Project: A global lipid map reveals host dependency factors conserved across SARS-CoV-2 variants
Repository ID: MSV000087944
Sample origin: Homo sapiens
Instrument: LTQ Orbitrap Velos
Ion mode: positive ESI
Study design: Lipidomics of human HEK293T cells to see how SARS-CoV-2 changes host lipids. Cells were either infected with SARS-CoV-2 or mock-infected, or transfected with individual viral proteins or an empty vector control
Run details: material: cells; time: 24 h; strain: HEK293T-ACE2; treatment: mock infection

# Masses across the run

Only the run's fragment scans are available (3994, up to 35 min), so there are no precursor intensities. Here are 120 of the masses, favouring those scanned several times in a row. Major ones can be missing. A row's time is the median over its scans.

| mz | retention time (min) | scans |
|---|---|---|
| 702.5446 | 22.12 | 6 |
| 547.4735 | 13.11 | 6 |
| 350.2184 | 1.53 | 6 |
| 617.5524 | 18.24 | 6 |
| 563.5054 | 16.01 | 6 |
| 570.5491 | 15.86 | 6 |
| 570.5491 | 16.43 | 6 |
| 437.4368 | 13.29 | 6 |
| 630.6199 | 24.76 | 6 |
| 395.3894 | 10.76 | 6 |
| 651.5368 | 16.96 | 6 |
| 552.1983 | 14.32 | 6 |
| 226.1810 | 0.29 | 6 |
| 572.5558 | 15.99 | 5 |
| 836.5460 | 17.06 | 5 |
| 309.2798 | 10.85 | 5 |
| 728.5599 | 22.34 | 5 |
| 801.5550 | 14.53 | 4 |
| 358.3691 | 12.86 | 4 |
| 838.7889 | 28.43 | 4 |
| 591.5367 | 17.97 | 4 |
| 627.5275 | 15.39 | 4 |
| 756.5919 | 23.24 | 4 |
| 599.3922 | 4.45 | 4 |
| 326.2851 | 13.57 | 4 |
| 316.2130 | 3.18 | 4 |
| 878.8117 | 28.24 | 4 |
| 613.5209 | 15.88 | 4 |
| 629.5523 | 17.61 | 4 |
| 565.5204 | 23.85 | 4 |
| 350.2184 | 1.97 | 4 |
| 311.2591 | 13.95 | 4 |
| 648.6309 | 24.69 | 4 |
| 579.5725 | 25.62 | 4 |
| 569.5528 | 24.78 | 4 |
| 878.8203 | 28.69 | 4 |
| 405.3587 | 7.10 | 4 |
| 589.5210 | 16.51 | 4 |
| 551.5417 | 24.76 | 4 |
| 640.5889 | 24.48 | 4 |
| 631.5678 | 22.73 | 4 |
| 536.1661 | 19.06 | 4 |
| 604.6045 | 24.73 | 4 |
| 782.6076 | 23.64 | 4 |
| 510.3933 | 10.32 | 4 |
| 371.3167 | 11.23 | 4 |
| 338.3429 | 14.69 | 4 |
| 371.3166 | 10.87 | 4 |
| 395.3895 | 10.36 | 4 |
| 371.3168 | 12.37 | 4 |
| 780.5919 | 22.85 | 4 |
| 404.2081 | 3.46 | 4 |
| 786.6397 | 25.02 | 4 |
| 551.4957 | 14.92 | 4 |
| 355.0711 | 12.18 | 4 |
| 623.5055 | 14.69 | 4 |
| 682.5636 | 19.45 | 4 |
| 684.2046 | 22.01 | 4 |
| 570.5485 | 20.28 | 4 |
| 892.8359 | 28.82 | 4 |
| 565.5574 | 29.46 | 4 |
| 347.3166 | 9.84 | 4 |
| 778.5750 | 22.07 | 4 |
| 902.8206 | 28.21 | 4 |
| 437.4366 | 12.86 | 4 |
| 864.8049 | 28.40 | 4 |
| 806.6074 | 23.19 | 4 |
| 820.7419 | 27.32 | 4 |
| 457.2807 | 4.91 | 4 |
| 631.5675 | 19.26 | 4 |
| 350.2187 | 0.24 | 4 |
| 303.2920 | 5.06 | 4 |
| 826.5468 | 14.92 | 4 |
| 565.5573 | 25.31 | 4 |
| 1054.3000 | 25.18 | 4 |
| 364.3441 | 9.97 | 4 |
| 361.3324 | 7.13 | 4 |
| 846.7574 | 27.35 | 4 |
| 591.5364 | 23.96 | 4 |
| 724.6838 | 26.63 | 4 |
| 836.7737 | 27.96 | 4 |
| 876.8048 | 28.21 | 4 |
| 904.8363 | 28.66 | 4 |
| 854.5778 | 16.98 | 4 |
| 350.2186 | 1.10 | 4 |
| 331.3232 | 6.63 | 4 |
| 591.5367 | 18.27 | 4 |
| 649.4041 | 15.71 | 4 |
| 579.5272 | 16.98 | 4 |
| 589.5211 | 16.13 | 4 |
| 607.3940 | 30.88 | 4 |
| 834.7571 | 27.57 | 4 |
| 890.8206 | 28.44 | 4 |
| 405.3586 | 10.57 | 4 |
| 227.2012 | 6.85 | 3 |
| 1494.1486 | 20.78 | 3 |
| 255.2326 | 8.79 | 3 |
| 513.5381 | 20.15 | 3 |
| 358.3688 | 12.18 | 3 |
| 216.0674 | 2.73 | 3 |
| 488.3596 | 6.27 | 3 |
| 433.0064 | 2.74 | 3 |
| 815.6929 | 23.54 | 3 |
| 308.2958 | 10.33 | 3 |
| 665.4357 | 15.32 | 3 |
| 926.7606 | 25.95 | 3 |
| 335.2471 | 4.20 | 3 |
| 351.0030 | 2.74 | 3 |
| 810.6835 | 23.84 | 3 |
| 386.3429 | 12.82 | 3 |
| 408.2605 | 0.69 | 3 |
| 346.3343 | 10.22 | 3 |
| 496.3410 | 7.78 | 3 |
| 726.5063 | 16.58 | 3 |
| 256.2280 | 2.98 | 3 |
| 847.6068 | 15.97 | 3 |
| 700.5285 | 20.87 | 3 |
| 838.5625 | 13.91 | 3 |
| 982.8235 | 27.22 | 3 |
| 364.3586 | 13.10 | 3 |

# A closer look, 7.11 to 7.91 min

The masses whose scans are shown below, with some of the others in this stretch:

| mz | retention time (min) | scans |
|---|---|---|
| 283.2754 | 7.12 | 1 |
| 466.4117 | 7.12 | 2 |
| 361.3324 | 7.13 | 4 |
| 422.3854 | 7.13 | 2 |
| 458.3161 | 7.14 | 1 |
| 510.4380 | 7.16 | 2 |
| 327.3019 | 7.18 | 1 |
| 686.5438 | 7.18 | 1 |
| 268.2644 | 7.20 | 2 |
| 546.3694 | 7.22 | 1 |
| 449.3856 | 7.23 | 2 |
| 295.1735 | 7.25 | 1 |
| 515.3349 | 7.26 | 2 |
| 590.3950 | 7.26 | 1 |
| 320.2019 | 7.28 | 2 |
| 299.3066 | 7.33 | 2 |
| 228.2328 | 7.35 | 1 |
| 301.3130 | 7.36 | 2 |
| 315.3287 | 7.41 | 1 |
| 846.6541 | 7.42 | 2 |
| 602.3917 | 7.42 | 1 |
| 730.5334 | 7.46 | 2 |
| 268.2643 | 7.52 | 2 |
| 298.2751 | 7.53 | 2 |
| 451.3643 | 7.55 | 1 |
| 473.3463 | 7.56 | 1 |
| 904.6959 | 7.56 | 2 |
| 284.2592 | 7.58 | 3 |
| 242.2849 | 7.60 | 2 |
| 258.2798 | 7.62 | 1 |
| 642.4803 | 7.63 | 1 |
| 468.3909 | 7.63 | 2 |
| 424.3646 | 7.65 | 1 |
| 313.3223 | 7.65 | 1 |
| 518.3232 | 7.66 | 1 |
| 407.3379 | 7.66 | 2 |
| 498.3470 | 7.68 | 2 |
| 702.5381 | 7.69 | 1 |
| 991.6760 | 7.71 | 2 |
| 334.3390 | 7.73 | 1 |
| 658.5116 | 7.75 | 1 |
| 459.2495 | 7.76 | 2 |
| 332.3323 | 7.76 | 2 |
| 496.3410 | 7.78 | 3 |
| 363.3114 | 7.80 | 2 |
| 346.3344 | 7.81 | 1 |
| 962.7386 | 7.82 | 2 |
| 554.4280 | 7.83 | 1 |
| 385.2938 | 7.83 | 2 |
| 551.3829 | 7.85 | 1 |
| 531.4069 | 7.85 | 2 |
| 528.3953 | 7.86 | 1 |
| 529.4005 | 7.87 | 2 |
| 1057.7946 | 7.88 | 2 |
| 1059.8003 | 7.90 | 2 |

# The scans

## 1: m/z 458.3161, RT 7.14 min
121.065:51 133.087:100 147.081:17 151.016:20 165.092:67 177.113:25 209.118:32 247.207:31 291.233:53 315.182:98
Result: Fragments with one fitting formula: 133.087 C6H13O3+, 121.065 C8H9O+. Commonly read as 133.087 (polyethylene glycol unit), though other structures fit. No confident formula. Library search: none.

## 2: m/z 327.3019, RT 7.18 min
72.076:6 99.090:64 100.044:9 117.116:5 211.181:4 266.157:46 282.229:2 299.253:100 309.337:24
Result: Best ion formula, uncertain: C19H39N2O2+. A better scan would help confirm this. Much of the strong signal is not assigned to this ion.

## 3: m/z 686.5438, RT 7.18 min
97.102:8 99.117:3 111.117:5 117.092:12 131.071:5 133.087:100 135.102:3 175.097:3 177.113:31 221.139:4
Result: Tentatively CCCCCCCCCCCCCCCOCCOCCOCCOCCOCCOCCOCCOCCOCCOCCO or a related isomer (C35H72O11, [M+NH4]+). Likely class: Organooxygen compounds.
Peak assignments:
- m/z 221.139 C10H21O5+
- m/z 177.113 C8H17O4+
- m/z 133.087 C6H13O3+
- m/z 131.071 C6H11O3+
- m/z 117.092 C6H13O2+
- m/z 111.117 C8H15+
- m/z 97.102 C7H13+
Structure candidates for C35H72O11 [M+NH4]+, most likely first:
- CCCCCCCCCCCCCCCOCCOCCOCCOCCOCCOCCOCCOCCOCCOCCO 32%
- none of these 68%

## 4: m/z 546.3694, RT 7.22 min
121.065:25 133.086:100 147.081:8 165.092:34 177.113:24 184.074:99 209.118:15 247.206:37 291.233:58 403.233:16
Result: Fragments with one fitting formula: 133.086 C6H13O3+, 121.065 C8H9O+. Commonly read as 133.086 (polyethylene glycol unit), though other structures fit. No confident formula. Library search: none.

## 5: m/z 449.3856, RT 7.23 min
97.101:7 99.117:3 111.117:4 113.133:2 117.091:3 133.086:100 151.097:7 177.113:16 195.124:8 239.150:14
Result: Tentatively CCCCCCCCCCCCCCCOCCOCCOCCOCCOCCO or a related isomer (C25H52O6, [M+H]+). Likely class: Organooxygen compounds.
Peak assignments:
- m/z 239.150 C10H23O6+
- m/z 195.124 C8H19O5+
- m/z 151.097 C6H15O4+
- m/z 111.117 C8H15+
- m/z 97.101 C7H13+
Structure candidates for C25H52O6 [M+H]+, most likely first:
- CCCCCCCCCCCCCCCOCCOCCOCCOCCOCCO 29%
- CC(C)CCCC(C)CCCC(C)CCOCCOCCOCCOCCOCCO 8%
- none of these 63%

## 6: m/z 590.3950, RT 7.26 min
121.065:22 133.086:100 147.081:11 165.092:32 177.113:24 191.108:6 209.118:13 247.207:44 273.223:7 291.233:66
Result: Fragments with one fitting formula: 133.086 C6H13O3+, 121.065 C8H9O+. Commonly read as 133.086 (polyethylene glycol unit), though other structures fit. No confident formula. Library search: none.

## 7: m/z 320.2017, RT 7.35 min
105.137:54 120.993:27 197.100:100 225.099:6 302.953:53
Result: Composition C22H26NO+; not identified further. A better scan would help confirm this. Much of the strong signal is not assigned to this ion.

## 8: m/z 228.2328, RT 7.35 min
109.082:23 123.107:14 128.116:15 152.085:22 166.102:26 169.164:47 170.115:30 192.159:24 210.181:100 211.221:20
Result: Best ion formula, uncertain: C14H30NO+. Much of the strong signal is not assigned to this ion.

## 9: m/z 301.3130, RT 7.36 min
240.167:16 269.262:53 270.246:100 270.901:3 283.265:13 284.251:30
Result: Best ion formula, uncertain: C18H39N2O+. What was isolated is the M+2 isotope of that ion.

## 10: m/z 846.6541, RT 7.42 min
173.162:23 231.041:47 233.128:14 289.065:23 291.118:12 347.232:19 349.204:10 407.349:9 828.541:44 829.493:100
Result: Best ion formula, uncertain: C43H92NO14+. A better scan would help confirm this. Much of the strong signal is not assigned to this ion.

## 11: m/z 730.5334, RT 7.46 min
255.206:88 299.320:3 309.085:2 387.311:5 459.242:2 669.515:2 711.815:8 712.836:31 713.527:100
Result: Composition C36H76NO13+; not identified further. A better scan would help confirm this. Much of the strong signal is not assigned to this ion.

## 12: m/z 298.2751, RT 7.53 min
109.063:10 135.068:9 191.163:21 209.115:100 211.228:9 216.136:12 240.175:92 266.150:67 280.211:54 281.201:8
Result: Best ion formula, uncertain: C18H36NO2+. Much of the strong signal is not assigned to this ion.

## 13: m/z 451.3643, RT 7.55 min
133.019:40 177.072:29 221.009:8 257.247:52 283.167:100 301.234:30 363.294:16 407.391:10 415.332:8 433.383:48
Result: Best ion formula, uncertain: C24H51O7+. This ion alone may not settle the call. Much of the strong signal is not assigned to this ion.

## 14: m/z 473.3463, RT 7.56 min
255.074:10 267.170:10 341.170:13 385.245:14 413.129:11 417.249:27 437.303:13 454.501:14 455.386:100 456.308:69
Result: Composition C24H50NaO7+; not identified further. This ion alone may not settle the call.

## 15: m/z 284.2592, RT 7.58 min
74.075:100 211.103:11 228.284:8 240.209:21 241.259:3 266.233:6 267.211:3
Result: Best ion formula, uncertain: C17H34NO2+. Much of the strong signal is not assigned to this ion.

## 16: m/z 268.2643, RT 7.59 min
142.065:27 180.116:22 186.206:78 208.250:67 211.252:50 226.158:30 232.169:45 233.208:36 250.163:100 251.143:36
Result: Best ion formula, uncertain: C17H34NO+. Much of the strong signal is not assigned to this ion.

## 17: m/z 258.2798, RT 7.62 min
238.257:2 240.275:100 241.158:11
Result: Best ion formula, uncertain: C16H36NO+. Much of the strong signal is not assigned to this ion.

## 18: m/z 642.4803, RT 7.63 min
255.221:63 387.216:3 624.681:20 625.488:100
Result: Composition C32H68NO11+; not identified further. A better scan would help confirm this. Much of the strong signal is not assigned to this ion.

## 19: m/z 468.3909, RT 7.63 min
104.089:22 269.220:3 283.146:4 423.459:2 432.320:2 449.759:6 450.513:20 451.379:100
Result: Composition C24H54NO7+; not identified further. A better scan would help confirm this. Much of the strong signal is not assigned to this ion.

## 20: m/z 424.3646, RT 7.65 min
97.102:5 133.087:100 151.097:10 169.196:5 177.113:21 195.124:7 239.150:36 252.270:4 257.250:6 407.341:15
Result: [M+NH4]+ of C22H46O6; probably Laureth-5, CCCCCCCCCCCCOCCOCCOCCOCCOCCO or a near isomer. Likely class: Organooxygen compounds.
Peak assignments:
- m/z 239.150 C10H23O6+ (loss of C12H27N)
- m/z 195.124 C8H19O5+
- m/z 169.196 C12H25+
- m/z 151.097 C6H15O4+
- m/z 97.102 C7H13+

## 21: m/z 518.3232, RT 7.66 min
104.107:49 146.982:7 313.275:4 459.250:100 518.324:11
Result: Probably LPC 16:0, C24H50NO7P, as [M+Na]+.
Peak assignments:
- m/z 518.324 C24H50NNaO7P+ precursor
- m/z 459.250 C21H41NaO7P+ (loss of C3H9N)
- m/z 313.275 C19H37O3+
- m/z 146.982 C2H5NaO4P+
- m/z 104.107 C5H14NO+

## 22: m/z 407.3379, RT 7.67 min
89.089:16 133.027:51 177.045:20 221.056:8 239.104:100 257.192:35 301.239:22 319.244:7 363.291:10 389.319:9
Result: Elutes with scan 20, and together they fit one molecule, C22H46O6, as [M+NH4]+ there and [M+H]+ here. That would make the ion C22H47O6+.

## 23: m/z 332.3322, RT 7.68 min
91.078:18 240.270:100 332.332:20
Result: Tentatively Benzyl-dimethyl-tetradecylammonium, CCCCCCCCCCCCCC[N+](C)(C)Cc1ccccc1 or a related isomer (C23H42N, [M]+). Likely class: Benzene and substituted derivatives.
Peak assignments:
- m/z 332.332 C23H42N+ precursor
- m/z 240.270 C16H34N+ (loss of C7H8)

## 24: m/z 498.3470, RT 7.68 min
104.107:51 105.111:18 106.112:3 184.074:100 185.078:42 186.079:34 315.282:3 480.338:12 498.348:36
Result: Best ion formula, uncertain: C24H51NO7P+. What was isolated is the M+2 isotope of that ion.

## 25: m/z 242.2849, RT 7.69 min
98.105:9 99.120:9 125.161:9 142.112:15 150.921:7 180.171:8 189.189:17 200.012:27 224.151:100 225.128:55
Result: Best ion formula, uncertain: C16H36N+. Much of the strong signal is not assigned to this ion.

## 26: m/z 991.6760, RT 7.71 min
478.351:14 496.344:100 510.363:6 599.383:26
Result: Comes out with scan 21, and the two masses fit one molecule, C24H50NO7P, as [M+Na]+ there and [2M+H]+ here. The ion is then C48H101N2O14P2+.
Peak assignments:
- m/z 496.344 C31H46NO4+

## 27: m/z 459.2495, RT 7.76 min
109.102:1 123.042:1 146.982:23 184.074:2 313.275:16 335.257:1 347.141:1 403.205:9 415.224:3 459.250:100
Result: Tentatively C=COP(=O)(O)OCC(O)COC(=O)CCCCCCCCCCCCCCC or a related isomer (C21H41O7P, [M+Na]+). Likely class: Glycerophospholipids.
Peak assignments:
- m/z 459.250 C21H41NaO7P+ precursor
- m/z 415.224 C19H37NaO6P+ (loss of C2H4O)
- m/z 313.275 C19H37O3+ (loss of C2H4NaO4P)
- m/z 146.982 C2H5NaO4P+
Structure candidates for C21H41O7P [M+Na]+, most likely first:
- C=COP(=O)(O)OCC(O)COC(=O)CCCCCCCCCCCCCCC 25%
- CCCCCCCCCCCCCCCC(=O)OCC(O)COP1(=O)OCCO1 (in silico) 10%
- none of these 65%

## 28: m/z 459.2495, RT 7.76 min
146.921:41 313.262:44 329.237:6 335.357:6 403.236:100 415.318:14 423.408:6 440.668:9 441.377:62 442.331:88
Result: Best ion formula, uncertain: C21H41NaO7P+. A better scan would help confirm this. Much of the strong signal is not assigned to this ion.

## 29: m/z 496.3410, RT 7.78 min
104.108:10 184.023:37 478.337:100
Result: Composition C24H51NO7P+; not identified further.

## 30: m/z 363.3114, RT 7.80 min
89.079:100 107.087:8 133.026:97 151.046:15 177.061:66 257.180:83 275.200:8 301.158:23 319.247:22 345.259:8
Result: Composition C20H43O5+; not identified further. A better scan would help confirm this. Much of the strong signal is not assigned to this ion.

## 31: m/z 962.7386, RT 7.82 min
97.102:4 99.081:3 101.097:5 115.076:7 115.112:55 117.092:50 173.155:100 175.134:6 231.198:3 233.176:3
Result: Best ion formula, uncertain: C49H104NO16+.
Peak assignments:
- m/z 175.134 C9H19O3+
- m/z 173.155 C10H21O2+
- m/z 117.092 C6H13O2+
- m/z 115.112 C7H15O+
- m/z 115.076 C6H11O2+
- m/z 101.097 C6H13O+
- m/z 97.102 C7H13+
Structure candidates for C49H100O16 [M+NH4]+, most likely first:
- CCCCOCC(C)OCC(C)OCC(C)OCC(C)OCC(C)OCC(C)OCC(C)OCC(C)OCC(C)OCC(C)OCC(C)OCC(C)OCC(C)OCC(C)OCC(C)O (in silico) 13%
- none of these 87%

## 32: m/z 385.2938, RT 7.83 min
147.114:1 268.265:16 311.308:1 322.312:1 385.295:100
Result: Composition C20H42NaO5+; not identified further. This ion alone may not settle the call.

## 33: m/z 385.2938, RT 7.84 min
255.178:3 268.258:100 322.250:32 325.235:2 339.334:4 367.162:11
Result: Composition C20H42NaO5+; not identified further. This ion alone may not settle the call.

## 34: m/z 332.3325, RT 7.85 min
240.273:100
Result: Tentatively Benzyl-dimethyl-tetradecylammonium, CCCCCCCCCCCCCC[N+](C)(C)Cc1ccccc1 or a related isomer (C23H42N, [M]+). Much of the strong signal is not assigned to this ion.

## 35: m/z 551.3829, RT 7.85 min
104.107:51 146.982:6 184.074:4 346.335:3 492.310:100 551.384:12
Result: Best ion formula, uncertain: C32H52N2NaO4+. This ion alone may not settle the call.
Peak assignments:
- m/z 551.384 C32H52N2NaO4+ precursor
- m/z 492.310 C29H43NNaO4+ (loss of C3H9N)
- m/z 104.107 C5H14NO+

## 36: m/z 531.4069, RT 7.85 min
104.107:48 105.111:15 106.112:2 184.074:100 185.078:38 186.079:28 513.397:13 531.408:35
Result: Precursor loses H2O to 513.397. Fragments with one fitting formula: 104.107 C5H14NO+. Commonly read as 104.107 (choline), though other structures fit. No confident formula. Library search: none.

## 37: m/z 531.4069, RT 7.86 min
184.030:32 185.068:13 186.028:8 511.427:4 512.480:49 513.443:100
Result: Best ion formula, uncertain: C33H55O5+. A better scan would help confirm this. Much of the strong signal is not assigned to this ion.

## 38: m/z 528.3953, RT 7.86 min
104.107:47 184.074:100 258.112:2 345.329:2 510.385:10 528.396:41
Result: Precursor loses H2O to 510.385. Fragments with one fitting formula: 104.107 C5H14NO+. Commonly read as 104.107 (choline), though other structures fit. No confident formula. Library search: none.

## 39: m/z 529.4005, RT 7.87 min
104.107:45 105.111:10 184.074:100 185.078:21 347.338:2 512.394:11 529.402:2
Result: Fragments with one fitting formula: 104.107 C5H14NO+. Commonly read as 104.107 (choline), though other structures fit. Tentative formulas, best first: C25H58N2O7P+ 0.13. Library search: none.

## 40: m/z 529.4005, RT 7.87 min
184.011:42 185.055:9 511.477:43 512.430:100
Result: Composition C32H53N2O4+; not identified further. A better scan would help confirm this. Much of the strong signal is not assigned to this ion.

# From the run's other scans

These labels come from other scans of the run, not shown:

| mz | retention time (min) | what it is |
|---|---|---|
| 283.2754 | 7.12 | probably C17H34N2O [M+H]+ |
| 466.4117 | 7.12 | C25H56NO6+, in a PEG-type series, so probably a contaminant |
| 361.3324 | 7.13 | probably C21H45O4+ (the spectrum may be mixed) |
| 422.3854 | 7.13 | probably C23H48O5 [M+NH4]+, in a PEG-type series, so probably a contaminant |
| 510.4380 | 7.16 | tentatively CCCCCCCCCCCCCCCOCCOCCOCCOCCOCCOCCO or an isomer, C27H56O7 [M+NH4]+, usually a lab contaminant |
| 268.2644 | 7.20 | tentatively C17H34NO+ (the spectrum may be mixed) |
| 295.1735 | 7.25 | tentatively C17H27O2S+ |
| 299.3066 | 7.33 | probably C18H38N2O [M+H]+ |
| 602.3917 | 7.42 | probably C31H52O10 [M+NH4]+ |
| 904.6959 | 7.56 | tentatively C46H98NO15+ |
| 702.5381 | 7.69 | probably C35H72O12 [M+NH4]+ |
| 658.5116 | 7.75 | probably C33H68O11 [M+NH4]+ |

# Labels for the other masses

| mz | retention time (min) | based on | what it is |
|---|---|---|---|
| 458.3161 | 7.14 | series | probably a PEG-type polymer or detergent, one of a series with steps of C2H4O |
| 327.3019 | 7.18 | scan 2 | tentatively C19H39N2O2+ (the spectrum may be mixed) |
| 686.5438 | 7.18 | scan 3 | tentatively CCCCCCCCCCCCCCCOCCOCCOCCOCCOCCOCCOCCOCCOCCOCCO or an isomer, C35H72O11 [M+NH4]+, usually a lab contaminant |
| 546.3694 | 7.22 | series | probably a PEG-type polymer or detergent, one of a series with steps of C2H4O |
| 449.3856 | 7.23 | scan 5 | tentatively CCCCCCCCCCCCCCCOCCOCCOCCOCCOCCO or an isomer, C25H52O6 [M+H]+, usually a lab contaminant |
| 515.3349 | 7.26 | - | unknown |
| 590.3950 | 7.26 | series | probably a PEG-type polymer or detergent, one of a series with steps of C2H4O |
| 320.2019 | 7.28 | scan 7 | probably C22H26NO+ (the spectrum may be mixed) |
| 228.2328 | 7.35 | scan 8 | tentatively C14H30NO+ (the spectrum may be mixed) |
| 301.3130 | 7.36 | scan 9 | perhaps an isotope peak of C18H39N2O+ |
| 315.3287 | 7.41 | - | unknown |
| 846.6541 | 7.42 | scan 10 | tentatively C43H92NO14+ (the spectrum may be mixed) |
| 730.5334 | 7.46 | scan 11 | probably C36H76NO13+ (the spectrum may be mixed) |
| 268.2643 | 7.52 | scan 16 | tentatively C17H34NO+ (the spectrum may be mixed) |
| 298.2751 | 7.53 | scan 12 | tentatively C18H36NO2+ (the spectrum may be mixed) |
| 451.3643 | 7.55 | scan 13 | tentatively C24H51O7+ (the spectrum may be mixed) |
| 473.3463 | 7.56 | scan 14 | probably C24H50NaO7+ |
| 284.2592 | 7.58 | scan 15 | tentatively C17H34NO2+ (the spectrum may be mixed) |
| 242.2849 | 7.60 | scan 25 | tentatively C16H36N+ (the spectrum may be mixed) |
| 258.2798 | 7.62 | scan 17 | tentatively C16H36NO+ (the spectrum may be mixed) |
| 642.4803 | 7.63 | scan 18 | probably C32H68NO11+ (the spectrum may be mixed) |
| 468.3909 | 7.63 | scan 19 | probably C24H54NO7+ (the spectrum may be mixed) |
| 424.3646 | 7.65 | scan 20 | likely Laureth-5 or an isomer, C22H46O6 [M+NH4]+, usually a lab contaminant |
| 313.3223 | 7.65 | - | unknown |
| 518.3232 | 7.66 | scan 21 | likely LPC 16:0, C24H50NO7P [M+Na]+ |
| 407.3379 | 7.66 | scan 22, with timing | probably [M+H]+ of the molecule that gives 424.3646 (likely Laureth-5 or an isomer), usually a lab contaminant |
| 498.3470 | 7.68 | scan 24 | perhaps an isotope peak of C24H51NO7P+ |
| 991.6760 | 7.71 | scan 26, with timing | probably [2M+H]+ of the molecule that gives 518.3232 (likely LPC 16:0) |
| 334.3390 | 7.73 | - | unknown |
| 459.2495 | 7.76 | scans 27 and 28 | tentatively C=COP(=O)(O)OCC(O)COC(=O)CCCCCCCCCCCCCCC or an isomer, C21H41O7P [M+Na]+ |
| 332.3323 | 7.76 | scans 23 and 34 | tentatively Benzyl-dimethyl-tetradecylammonium or an isomer, C23H42N [M]+, usually a lab contaminant |
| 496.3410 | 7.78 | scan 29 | probably C24H51NO7P+ |
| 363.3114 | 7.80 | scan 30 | probably C20H43O5+ (the spectrum may be mixed) |
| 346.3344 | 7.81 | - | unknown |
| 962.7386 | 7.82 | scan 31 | tentatively C49H104NO16+ |
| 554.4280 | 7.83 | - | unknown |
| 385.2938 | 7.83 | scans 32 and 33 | probably C20H42NaO5+ |
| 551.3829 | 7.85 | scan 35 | tentatively C32H52N2NaO4+ |
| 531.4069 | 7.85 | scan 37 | tentatively C33H55O5+ (the spectrum may be mixed) |
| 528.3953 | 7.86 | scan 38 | unknown |
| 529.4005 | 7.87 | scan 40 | probably C32H53N2O4+ (the spectrum may be mixed) |
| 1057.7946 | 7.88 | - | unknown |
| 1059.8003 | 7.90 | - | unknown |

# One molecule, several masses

- At 7.65 min, 2 masses probably come from one molecule, likely Laureth-5 or an isomer (C22H46O6), usually a lab contaminant: 424.3646 [M+NH4]+ and 407.3379 [M+H]+.
- At 7.66 min, 2 masses probably come from one molecule, likely LPC 16:0 (C24H50NO7P): 518.3232 [M+Na]+ and 991.6760 [2M+H]+.